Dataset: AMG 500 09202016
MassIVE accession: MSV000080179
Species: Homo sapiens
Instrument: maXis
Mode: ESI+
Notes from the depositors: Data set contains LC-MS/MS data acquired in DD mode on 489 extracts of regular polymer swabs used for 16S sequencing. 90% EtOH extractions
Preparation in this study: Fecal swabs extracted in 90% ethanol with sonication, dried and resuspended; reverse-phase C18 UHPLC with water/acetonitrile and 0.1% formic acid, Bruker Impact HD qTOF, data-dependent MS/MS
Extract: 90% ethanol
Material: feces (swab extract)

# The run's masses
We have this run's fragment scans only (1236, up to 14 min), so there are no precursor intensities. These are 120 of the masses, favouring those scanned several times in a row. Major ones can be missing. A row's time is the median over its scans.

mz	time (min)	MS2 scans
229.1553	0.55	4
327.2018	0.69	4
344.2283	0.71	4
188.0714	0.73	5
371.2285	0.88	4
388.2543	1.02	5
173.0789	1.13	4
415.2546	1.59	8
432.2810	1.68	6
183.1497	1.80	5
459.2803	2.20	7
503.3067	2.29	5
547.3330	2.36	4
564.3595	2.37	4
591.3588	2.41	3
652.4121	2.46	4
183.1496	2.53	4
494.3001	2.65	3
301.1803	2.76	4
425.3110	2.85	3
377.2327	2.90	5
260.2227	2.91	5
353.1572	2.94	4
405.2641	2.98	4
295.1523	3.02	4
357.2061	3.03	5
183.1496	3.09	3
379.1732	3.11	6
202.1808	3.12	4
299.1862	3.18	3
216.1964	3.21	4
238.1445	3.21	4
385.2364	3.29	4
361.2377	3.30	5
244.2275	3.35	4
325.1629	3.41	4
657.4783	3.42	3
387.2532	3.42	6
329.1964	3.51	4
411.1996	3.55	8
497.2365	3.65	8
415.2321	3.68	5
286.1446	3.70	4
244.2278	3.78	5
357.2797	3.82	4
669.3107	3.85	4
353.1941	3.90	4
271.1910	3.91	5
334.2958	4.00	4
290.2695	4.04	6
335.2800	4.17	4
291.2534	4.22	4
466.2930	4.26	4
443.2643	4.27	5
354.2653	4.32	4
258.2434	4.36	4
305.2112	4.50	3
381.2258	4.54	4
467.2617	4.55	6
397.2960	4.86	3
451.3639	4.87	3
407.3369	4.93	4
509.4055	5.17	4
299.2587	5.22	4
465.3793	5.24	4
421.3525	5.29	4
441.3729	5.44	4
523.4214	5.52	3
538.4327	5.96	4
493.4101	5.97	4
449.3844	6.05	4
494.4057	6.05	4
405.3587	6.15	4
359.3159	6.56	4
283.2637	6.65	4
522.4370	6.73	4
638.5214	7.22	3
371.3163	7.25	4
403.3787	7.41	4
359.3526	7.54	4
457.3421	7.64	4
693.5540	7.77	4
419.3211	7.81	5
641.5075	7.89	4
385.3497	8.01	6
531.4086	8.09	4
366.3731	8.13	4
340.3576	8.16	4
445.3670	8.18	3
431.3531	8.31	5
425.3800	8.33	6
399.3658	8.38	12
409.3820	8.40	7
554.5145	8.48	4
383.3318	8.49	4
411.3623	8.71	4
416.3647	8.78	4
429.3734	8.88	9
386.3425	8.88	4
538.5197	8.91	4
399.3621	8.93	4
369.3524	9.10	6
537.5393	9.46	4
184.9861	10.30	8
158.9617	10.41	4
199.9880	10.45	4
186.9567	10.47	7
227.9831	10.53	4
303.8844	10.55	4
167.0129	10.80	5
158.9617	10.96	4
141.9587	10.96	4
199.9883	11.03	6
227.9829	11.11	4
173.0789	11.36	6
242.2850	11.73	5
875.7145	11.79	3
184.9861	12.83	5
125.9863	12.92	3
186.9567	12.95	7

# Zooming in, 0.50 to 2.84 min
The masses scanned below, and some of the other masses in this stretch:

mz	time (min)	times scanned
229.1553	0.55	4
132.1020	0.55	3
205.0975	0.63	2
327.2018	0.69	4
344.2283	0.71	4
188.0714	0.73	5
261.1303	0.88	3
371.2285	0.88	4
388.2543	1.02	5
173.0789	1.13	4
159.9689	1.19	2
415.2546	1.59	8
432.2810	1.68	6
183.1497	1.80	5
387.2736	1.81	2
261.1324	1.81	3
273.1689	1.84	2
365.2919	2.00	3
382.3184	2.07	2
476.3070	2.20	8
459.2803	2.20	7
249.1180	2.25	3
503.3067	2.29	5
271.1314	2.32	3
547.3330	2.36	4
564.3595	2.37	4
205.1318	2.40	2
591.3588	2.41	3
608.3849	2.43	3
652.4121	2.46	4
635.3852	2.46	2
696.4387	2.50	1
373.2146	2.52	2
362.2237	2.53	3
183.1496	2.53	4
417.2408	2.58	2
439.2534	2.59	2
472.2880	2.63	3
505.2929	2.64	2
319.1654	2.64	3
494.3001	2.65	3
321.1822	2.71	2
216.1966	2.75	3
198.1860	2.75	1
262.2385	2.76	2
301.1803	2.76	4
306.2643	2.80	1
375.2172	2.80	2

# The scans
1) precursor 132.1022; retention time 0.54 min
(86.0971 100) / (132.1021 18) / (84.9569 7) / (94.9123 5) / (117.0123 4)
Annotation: C6H14NO2+; most likely C6H13NO2 as [M+H]+. No structure assigned. (p = 0.98). Class: Carboxylic acids and derivatives.
Assigned peaks: 86.0971: C5H12N+ (CH2O2 lost); 132.1021: precursor

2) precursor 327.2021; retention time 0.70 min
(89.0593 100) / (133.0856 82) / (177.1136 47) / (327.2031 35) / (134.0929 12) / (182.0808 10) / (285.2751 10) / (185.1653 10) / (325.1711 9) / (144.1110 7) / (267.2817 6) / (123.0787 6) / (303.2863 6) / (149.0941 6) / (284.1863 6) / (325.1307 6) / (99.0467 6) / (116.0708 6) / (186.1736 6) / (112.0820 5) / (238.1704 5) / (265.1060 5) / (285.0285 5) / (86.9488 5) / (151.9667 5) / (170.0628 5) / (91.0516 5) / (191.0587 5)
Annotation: [M+H]+ of C14H30O8: heptaethylene glycol, OCCOCCOCCOCCOCCOCCOCCO. (p = 1.00).
Possible structures for C14H30O8 [M+H]+ (probability): heptaethylene glycol, OCCOCCOCCOCCOCCOCCOCCO: 1.00; none of these: 0.00
Assigned peaks: 89.0593: C4H9O2+ (*CCOCCO); 133.0856: C6H13O3+ (*CCOCCOCCO); 327.2031: precursor

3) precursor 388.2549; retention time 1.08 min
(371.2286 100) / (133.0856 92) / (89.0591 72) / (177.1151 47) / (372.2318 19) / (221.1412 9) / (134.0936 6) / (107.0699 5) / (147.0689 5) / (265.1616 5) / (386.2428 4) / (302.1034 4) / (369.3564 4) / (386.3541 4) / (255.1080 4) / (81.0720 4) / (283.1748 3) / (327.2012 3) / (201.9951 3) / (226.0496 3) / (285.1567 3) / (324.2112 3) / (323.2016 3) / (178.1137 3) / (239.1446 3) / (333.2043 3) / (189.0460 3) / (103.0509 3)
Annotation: The ion is C16H38NO9+. (p = 0.99). Class: Organooxygen compounds.
Assigned peaks: 89.0591: C4H9O2+; 107.0699: C4H11O3+; 133.0856: C6H13O3+; 177.1151: C11H15NO+•; 371.2286: C16H35O9+ (NH3 lost)

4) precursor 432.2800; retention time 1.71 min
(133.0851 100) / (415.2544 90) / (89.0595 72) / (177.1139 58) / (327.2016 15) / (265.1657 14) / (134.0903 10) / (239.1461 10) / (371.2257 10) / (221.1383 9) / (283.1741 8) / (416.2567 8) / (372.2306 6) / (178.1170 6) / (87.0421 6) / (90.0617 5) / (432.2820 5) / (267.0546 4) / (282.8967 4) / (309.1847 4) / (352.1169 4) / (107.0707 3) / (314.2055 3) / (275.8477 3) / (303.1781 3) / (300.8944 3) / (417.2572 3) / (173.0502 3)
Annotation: The ion is C18H42NO10+. (p = 1.00). Class: Organooxygen compounds.
Assigned peaks: 89.0595: C4H9O2+; 133.0851: C6H13O3+; 177.1139: C11H15NO+•; 221.1383: C10H21O5+; 283.1741: C12H27O7+ (C6H15NO3 lost); 327.2016: C14H31O8+ (C4H11NO2 lost); 371.2257: C16H35O9+ (C2H7NO lost); 415.2544: C18H39O10+ (NH3 lost); 432.2820: precursor

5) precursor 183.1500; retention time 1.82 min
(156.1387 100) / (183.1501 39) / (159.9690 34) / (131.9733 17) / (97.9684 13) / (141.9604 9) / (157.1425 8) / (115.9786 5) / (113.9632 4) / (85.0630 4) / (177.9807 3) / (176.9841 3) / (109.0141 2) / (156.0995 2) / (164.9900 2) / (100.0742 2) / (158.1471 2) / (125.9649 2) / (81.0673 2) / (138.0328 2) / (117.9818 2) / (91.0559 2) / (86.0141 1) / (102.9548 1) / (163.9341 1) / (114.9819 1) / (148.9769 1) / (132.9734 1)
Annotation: C10H19N2O+; most likely C10H18N2O as [M+H]+. No structure assigned. (p = 0.91).
Assigned peaks: 156.1387: C9H18NO+ (HCN lost); 183.1501: precursor

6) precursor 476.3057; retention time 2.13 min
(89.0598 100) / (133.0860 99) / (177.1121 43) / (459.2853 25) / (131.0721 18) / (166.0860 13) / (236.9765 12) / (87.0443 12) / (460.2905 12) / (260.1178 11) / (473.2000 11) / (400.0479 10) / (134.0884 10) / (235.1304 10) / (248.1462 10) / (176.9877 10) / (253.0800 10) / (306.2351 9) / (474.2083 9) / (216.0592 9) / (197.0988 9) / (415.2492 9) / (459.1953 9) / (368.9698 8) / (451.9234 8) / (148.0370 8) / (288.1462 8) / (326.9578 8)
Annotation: [M+NH4]+ of C20H42O11, probably decaethylene glycol, OCCOCCOCCOCCOCCOCCOCCOCCOCCOCCO. (p = 0.83). Class: Organooxygen compounds.
Possible structures for C20H42O11 [M+NH4]+ (probability): decaethylene glycol, OCCOCCOCCOCCOCCOCCOCCOCCOCCOCCO: 0.83; none of these: 0.17
Assigned peaks: 87.0443: C4H7O2+; 89.0598: C4H9O2+ (*CCOCCO); 133.0860: C6H13O3+ (*CCOCCOCCO); 166.0860: C9H12NO2+; 177.1121: C8H17O4+ (*CCOCCOCCOCCO)

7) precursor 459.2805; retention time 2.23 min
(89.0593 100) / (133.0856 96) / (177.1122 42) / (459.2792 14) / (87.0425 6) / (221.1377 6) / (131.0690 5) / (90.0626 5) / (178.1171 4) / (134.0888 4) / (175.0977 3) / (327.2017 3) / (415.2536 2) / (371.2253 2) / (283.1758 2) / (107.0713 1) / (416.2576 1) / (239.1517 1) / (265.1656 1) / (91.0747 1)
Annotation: Appears at about the same time as scan 6, and together they fit one molecule, C20H42O11, as [M+NH4]+ there and [M+H]+ here. Level 3: C20H42O11 | [M+H]+ | decaethylene glycol or isomer | OCCOCCOCCOCCOCCOCCOCCOCCOCCOCCO. Belongs to Organic oxygen compounds > Organooxygen compounds.
Assigned peaks: 89.0593: C4H9O2+; 91.0747: C4H11O2+; 133.0856: C6H13O3+; 177.1122: C8H17O4+; 221.1377: C10H21O5+; 265.1656: C12H25O6+ (C8H18O5 lost); 283.1758: C12H27O7+ (C8H16O4 lost); 327.2017: C14H31O8+ (C6H12O3 lost); 371.2253: C16H35O9+ (C4H8O2 lost); 415.2536: C18H39O10+ (C2H4O lost); 459.2792: precursor

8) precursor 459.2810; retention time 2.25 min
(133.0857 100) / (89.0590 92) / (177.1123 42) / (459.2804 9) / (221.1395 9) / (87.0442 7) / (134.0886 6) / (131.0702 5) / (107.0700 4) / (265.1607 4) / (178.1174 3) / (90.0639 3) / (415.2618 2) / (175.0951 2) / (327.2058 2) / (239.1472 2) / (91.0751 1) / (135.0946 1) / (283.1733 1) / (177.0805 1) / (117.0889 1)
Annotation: Appears at about the same time as scan 6, and the two masses fit one molecule, C20H42O11, as [M+NH4]+ there and [M+H]+ here. C20H42O11, [M+H]+: decaethylene glycol or an isomer (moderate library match). OCCOCCOCCOCCOCCOCCOCCOCCOCCOCCO. (Organic oxygen compounds > Organooxygen compounds).
Assigned peaks: 87.0442: C4H7O2+; 89.0590: C4H9O2+; 91.0751: C4H11O2+; 107.0700: C4H11O3+; 131.0702: C6H11O3+; 133.0857: C6H13O3+; 177.1123: C8H17O4+; 283.1733: C12H27O7+ (C8H16O4 lost); 459.2804: precursor

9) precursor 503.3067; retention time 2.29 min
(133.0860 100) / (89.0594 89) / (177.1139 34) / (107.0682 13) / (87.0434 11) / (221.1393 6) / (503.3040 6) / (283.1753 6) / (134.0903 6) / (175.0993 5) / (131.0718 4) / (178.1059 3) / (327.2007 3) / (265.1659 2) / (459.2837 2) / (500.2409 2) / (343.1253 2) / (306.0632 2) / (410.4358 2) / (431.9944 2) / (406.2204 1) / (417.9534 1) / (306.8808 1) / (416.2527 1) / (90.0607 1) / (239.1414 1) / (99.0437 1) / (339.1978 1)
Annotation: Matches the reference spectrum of undecaethylene glycol. Formula C22H46O12, ion [M+H]+, structure O(CCOCCOCCOCCOCCO)CCOCCOCCOCCOCCOCCO. (Organic oxygen compounds / Organooxygen compounds).
Assigned peaks: 87.0434: C4H7O2+; 89.0594: C4H9O2+ (*CCOCCO); 133.0860: C6H13O3+ (*CCOCCOCCO); 221.1393: C10H21O5+ (*CCOCCOCCOCCOCCO); 283.1753: C12H27O7+ (*OCCOCCOCCOCCOCCOCCO); 327.2007: C14H31O8+ (*OCCOCCOCCOCCOCCOCCOCCO); 503.3040: precursor

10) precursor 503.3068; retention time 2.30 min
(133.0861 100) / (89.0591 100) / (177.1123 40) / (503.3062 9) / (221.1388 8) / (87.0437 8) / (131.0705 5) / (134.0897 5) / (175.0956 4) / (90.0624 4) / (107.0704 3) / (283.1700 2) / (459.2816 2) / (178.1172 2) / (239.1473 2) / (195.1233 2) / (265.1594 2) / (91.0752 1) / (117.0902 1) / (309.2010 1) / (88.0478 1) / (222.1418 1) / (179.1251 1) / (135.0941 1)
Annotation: [M+H]+, C22H46O12, OCCOCCOCCOCCOCCOCCOCCOCCOCCOCCOCCO, undecaethylene glycol [level 2]. Belongs to Organooxygen compounds.
Assigned peaks: 87.0437: C4H7O2+; 89.0591: C4H9O2+ (*CCOCCO); 107.0704: C4H11O3+ (*OCCOCCO); 117.0902: C6H13O2+; 131.0705: C6H11O3+; 133.0861: C6H13O3+ (*CCOCCOCCO); 175.0956: C8H15O4+; 177.1123: C8H17O4+ (*CCOCCOCCOCCO); 221.1388: C10H21O5+ (*CCOCCOCCOCCOCCO); 459.2816: C20H43O11+ (C2H4O lost); 503.3062: precursor

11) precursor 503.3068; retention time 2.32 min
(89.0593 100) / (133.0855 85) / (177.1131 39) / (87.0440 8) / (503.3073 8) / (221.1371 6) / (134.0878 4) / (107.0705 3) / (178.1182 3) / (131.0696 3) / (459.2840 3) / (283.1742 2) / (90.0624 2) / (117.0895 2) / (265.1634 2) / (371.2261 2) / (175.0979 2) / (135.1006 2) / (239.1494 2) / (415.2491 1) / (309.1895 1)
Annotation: C22H46O12, seen as [M+H]+. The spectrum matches undecaethylene glycol, OCCOCCOCCOCCOCCOCCOCCOCCOCCOCCOCCO (MSI level 2). Isomers are not excluded. Compound class: Organic oxygen compounds > Organooxygen compounds.
Assigned peaks: 87.0440: C4H7O2+; 89.0593: C4H9O2+ (*CCOCCO); 107.0705: C4H11O3+ (*OCCOCCO); 131.0696: C6H11O3+; 133.0855: C6H13O3+ (*CCOCCOCCO); 135.1006: C6H15O3+ (*CCOCCOCCO); 221.1371: C10H21O5+ (*CCOCCOCCOCCOCCO); 239.1494: C10H23O6+ (*OCCOCCOCCOCCOCCO); 265.1634: C12H25O6+ (*CCOCCOCCOCCOCCOCCO); 283.1742: C12H27O7+ (*OCCOCCOCCOCCOCCOCCO); 503.3073: precursor

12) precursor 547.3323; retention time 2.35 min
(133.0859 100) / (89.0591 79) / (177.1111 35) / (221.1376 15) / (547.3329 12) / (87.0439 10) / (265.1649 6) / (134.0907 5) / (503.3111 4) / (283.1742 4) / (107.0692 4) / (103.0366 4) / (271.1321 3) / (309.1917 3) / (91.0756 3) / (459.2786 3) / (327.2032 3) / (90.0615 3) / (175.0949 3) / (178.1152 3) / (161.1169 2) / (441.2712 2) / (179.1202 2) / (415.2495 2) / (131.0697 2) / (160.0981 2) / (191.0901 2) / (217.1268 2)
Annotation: The ion is C24H51O13+. (p = 0.99). Class: Organooxygen compounds.
Assigned peaks: 87.0439: C4H7O2+; 89.0591: C4H9O2+; 133.0859: C6H13O3+; 177.1111: C8H17O4+; 221.1376: C10H21O5+; 265.1649: C12H25O6+; 547.3329: precursor

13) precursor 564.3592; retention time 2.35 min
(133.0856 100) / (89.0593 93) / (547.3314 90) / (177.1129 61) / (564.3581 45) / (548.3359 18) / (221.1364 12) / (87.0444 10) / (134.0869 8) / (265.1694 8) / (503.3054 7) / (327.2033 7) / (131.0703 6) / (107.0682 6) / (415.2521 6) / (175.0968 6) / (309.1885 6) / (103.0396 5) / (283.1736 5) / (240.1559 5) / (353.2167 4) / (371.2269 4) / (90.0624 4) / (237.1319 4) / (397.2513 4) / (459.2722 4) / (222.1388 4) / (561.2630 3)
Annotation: [M+NH4]+ of C24H50O13. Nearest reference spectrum dodecaethylene glycol, OCCOCCOCCOCCOCCOCCOCCOCCOCCOCCOCCOCCO; the fit is partial, so an isomer is as likely. Compound class: Organic oxygen compounds > Organooxygen compounds.
Assigned peaks: 87.0444: C4H7O2+; 89.0593: C4H9O2+; 131.0703: C6H11O3+; 133.0856: C6H13O3+; 175.0968: C8H15O4+; 177.1129: C8H17O4+; 503.3054: C22H47O12+ (C2H7NO lost); 547.3314: C24H51O13+ (NH3 lost); 564.3581: precursor

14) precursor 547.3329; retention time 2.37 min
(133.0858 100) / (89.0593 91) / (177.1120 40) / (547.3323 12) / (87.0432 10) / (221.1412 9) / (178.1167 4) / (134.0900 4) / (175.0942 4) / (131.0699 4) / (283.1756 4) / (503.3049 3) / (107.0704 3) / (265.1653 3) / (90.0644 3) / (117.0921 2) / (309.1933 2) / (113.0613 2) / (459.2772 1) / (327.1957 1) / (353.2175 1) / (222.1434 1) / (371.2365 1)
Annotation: Appears at about the same time as scan 13, and the two masses fit one molecule, C24H50O13, as [M+NH4]+ there and [M+H]+ here. So this ion is probably C24H51O13+.
Assigned peaks: 87.0432: C4H7O2+; 89.0593: C4H9O2+; 133.0858: C6H13O3+; 177.1120: C8H17O4+; 547.3323: precursor

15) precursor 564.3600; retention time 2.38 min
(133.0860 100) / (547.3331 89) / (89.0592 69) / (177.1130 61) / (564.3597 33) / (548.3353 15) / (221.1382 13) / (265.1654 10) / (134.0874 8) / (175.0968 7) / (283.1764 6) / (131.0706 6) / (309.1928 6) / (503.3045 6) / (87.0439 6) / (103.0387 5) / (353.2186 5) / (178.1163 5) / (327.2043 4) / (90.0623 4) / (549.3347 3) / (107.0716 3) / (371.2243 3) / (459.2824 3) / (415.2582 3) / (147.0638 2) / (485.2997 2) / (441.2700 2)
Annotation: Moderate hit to dodecaethylene glycol, OCCOCCOCCOCCOCCOCCOCCOCCOCCOCCOCCOCCO; C24H50O13 as [M+NH4]+. The formula is firmer than the structure. Compound class: Organic oxygen compounds > Organooxygen compounds.
Assigned peaks: 87.0439: C4H7O2+; 89.0592: C4H9O2+; 131.0706: C6H11O3+; 133.0860: C6H13O3+; 175.0968: C8H15O4+; 221.1382: C10H21O5+; 265.1654: C12H25O6+; 503.3045: C22H47O12+ (C2H7NO lost); 547.3331: C24H51O13+ (NH3 lost); 564.3597: precursor

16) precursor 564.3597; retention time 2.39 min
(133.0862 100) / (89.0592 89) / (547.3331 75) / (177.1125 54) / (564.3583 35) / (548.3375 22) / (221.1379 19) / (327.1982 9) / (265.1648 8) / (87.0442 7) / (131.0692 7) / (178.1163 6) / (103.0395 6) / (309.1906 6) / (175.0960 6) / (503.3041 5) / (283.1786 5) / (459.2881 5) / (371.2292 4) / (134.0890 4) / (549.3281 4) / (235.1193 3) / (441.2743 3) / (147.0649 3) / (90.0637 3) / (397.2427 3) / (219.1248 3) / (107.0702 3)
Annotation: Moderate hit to dodecaethylene glycol, OCCOCCOCCOCCOCCOCCOCCOCCOCCOCCOCCOCCO; C24H50O13 as [M+NH4]+. The formula is firmer than the structure. Compound class: Organic oxygen compounds > Organooxygen compounds.
Assigned peaks: 87.0442: C4H7O2+; 89.0592: C4H9O2+; 131.0692: C6H11O3+; 133.0862: C6H13O3+; 175.0960: C8H15O4+; 177.1125: C8H17O4+; 221.1379: C10H21O5+; 265.1648: C12H25O6+; 309.1906: C14H29O7+; 503.3041: C22H47O12+ (C2H7NO lost); 547.3331: C24H51O13+ (NH3 lost); 564.3583: precursor

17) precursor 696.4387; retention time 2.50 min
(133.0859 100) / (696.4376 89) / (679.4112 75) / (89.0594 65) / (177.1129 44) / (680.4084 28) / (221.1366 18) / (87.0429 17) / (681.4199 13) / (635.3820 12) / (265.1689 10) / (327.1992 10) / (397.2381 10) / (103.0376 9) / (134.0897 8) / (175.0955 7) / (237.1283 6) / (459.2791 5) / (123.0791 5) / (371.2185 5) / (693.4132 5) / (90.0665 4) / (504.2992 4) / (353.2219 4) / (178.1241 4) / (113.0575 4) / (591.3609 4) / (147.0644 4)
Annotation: The ion is C30H66NO16+. (p = 0.99). Class: Organooxygen compounds.
Assigned peaks: 89.0594: C4H9O2+; 133.0859: C6H13O3+; 147.0644: C6H11O4+; 175.0955: C8H15O4+; 177.1129: C8H17O4+; 237.1283: C17H17O+; 327.1992: C14H31O8+; 459.2791: C20H43O11+; 504.2992: C21H46NO12+ (C9H20O4 lost); 635.3820: C28H59O15+ (C2H7NO lost); 679.4112: C30H63O16+ (NH3 lost); 680.4084: C29H62NO16+ (CH4 lost); 696.4376: precursor

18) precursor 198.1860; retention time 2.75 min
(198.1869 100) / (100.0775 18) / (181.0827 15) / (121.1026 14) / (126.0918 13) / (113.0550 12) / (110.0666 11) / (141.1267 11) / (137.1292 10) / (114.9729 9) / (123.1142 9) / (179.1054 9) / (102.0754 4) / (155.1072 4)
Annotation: Fragments with one fitting formula: 126.0918 C7H12NO+.

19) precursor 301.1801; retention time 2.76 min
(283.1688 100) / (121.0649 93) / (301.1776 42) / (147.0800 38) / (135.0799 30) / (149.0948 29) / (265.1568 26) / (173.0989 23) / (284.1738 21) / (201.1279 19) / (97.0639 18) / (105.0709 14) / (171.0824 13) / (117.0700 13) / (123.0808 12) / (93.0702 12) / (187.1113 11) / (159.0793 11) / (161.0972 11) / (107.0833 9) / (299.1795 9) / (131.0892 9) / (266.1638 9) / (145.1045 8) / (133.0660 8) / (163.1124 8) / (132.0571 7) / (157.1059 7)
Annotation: C19H25O3+; most likely C19H24O3 as [M+H]+. No structure assigned. (p = 0.97). Class: Steroids and steroid derivatives.
Possible structures for C19H24O3 [M+H]+ (probability): CC12C=CC(=O)C=C1CCC1C2C(O)CC2(C)C(=O)CCC12: 0.14; CC12C=CC(=O)CC1=CC(O)C1C2CCC2(C)C(=O)CCC12: 0.04; CC12C=CC(=O)C=C1CCC1C2CC(O)C2(C)C(=O)CCC12: 0.03; 14-Hydroxyandrosta-1,4-diene-3,17-dione, CC12C=CC(=O)C=C1CCC1C2CCC2(C)C(=O)CCC12O: 0.03; none of these: 0.76
Assigned peaks: 93.0702: C7H9+; 97.0639: C6H9O+; 117.0700: C9H9+ (C10H16O3 lost); 121.0649: C8H9O+ (C11H16O2 lost); 123.0808: C8H11O+ (C11H14O2 lost); 135.0799: C9H11O+ (C10H14O2 lost); 147.0800: C10H11O+ (C9H14O2 lost); 159.0793: C11H11O+ (C8H14O2 lost); 163.1124: C11H15O+ (C8H10O2 lost); 187.1113: C13H15O+ (C6H10O2 lost); 201.1279: C14H17O+ (C5H8O2 lost); 283.1688: C19H23O2+ (H2O lost); 301.1776: precursor

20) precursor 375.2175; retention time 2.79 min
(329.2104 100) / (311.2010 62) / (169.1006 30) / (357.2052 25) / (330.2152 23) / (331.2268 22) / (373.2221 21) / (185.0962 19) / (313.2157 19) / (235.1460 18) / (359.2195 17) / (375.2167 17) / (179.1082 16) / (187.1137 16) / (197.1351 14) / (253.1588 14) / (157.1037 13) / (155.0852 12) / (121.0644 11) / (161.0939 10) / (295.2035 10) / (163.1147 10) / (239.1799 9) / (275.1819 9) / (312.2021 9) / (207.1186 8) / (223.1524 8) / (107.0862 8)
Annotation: The ion is C22H31O5+. (p = 1.00).
Assigned peaks: 107.0862: C8H11+; 121.0644: C8H9O+; 155.0852: C12H11+; 169.1006: C13H13+; 185.0962: C13H13O+ (C9H18O4 lost); 239.1799: C18H23+ (C4H8O5 lost); 253.1588: C18H21O+ (C4H10O4 lost); 311.2010: C21H27O2+ (CH2O2 + H2O lost); 313.2157: C21H29O2+ (CH2O3 lost); 329.2104: C21H29O3+ (CH2O2 lost); 331.2268: C21H31O3+ (CO2 lost); 357.2052: C22H29O4+ (H2O lost); 375.2167: precursor

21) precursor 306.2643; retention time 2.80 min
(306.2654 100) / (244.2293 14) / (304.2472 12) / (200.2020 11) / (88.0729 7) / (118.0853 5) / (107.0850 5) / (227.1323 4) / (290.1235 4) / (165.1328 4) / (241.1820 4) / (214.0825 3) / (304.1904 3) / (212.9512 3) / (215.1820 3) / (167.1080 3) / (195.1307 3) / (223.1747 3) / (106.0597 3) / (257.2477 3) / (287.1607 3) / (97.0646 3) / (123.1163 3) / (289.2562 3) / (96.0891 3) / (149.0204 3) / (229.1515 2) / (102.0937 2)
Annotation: Tentative composition C16H36NO4+. This spectrum alone may not be enough to confirm it.

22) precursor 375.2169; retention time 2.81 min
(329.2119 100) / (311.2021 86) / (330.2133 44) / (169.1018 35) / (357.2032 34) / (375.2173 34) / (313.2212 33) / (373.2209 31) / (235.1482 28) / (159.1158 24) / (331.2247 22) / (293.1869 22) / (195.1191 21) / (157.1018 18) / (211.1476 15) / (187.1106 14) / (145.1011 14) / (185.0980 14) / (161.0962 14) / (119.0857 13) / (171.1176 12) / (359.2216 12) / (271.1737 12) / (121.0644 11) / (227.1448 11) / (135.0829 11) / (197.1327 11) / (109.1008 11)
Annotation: The ion is C22H31O5+. This scan alone may not settle the call.

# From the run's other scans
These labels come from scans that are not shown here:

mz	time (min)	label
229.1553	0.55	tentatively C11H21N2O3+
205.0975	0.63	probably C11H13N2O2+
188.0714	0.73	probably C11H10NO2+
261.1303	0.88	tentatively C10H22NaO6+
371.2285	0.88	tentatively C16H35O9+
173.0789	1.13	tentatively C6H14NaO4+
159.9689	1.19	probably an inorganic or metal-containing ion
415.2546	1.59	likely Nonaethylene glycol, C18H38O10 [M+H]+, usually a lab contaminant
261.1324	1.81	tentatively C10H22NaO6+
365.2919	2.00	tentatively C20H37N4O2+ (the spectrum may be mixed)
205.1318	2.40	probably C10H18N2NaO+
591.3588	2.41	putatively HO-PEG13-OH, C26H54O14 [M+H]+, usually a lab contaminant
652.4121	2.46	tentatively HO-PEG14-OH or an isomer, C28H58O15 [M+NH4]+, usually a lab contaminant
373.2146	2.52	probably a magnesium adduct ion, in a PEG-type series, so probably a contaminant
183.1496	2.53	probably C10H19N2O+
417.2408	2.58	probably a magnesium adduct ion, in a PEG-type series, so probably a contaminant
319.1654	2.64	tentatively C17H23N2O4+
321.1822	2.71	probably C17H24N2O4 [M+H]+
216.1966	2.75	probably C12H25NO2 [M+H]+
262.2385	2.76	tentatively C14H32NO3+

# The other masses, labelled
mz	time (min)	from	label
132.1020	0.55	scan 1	probably C6H13NO2 [M+H]+
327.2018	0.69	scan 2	heptaethylene glycol, C14H30O8 [M+H]+, usually a lab contaminant
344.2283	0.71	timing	probably [M+NH4]+ of the molecule that gives 327.2018 (heptaethylene glycol), usually a lab contaminant
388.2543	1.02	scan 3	C16H38NO9+
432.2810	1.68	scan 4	C18H42NO10+
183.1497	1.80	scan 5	probably C10H18N2O [M+H]+
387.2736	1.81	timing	probably [2M+Na]+ of the molecule that gives 183.1497 (C10H18N2O)
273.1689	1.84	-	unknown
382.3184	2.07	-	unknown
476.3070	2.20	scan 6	likely decaethylene glycol, C20H42O11 [M+NH4]+, usually a lab contaminant
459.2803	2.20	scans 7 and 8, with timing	probably [M+H]+ of the molecule that gives 476.3070 (likely decaethylene glycol), usually a lab contaminant
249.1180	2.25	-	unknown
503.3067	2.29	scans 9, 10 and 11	putatively undecaethylene glycol, C22H46O12 [M+H]+, usually a lab contaminant
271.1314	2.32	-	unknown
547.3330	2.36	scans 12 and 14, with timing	probably [M+H]+ of the molecule that gives 564.3595 (tentatively dodecaethylene glycol or an isomer), usually a lab contaminant
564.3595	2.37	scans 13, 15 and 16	tentatively dodecaethylene glycol or an isomer, C24H50O13 [M+NH4]+, usually a lab contaminant
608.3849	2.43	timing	probably [M+NH4]+ of the molecule that gives 591.3588 (putatively HO-PEG13-OH), usually a lab contaminant
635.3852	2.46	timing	probably [M+H]+ of the molecule that gives 652.4121 (tentatively HO-PEG14-OH or an isomer), usually a lab contaminant
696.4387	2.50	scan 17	C30H66NO16+, in a PEG-type series, so probably a contaminant
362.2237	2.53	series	likely a PEG-type polymer or detergent, in a series 44.026 Da apart in neutral mass
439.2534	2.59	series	likely a PEG-type polymer or detergent, in a series 44.026 Da apart in neutral mass
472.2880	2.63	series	likely a PEG-type polymer or detergent, in a series 44.026 Da apart in neutral mass
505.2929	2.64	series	likely a PEG-type polymer or detergent, in a series 44.026 Da apart in neutral mass
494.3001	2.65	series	likely a PEG-type polymer or detergent, in a series 44.026 Da apart in neutral mass
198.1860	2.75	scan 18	unknown
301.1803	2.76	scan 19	probably C19H24O3 [M+H]+
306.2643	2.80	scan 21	tentatively C16H36NO4+
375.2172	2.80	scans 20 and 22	C22H31O5+

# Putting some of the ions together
- At 0.69 min, 2 masses probably come from one molecule, heptaethylene glycol (C14H30O8), usually a lab contaminant: 327.2018 [M+H]+ and 344.2283 [M+NH4]+.
- At 1.80 min, 2 masses probably come from one molecule, C10H18N2O: 183.1497 [M+H]+ and 387.2736 [2M+Na]+.
- At 2.20 min, 2 masses probably come from one molecule, likely decaethylene glycol (C20H42O11), usually a lab contaminant: 476.3070 [M+NH4]+ and 459.2803 [M+H]+.
- At 2.37 min, 2 masses probably come from one molecule, tentatively dodecaethylene glycol or an isomer (C24H50O13), usually a lab contaminant: 564.3595 [M+NH4]+ and 547.3330 [M+H]+.
- At 2.41 min, 2 masses probably come from one molecule, putatively HO-PEG13-OH (C26H54O14), usually a lab contaminant: 591.3588 [M+H]+ and 608.3849 [M+NH4]+.
- At 2.46 min, 2 masses probably come from one molecule, tentatively HO-PEG14-OH or an isomer (C28H58O15), usually a lab contaminant: 652.4121 [M+NH4]+ and 635.3852 [M+H]+.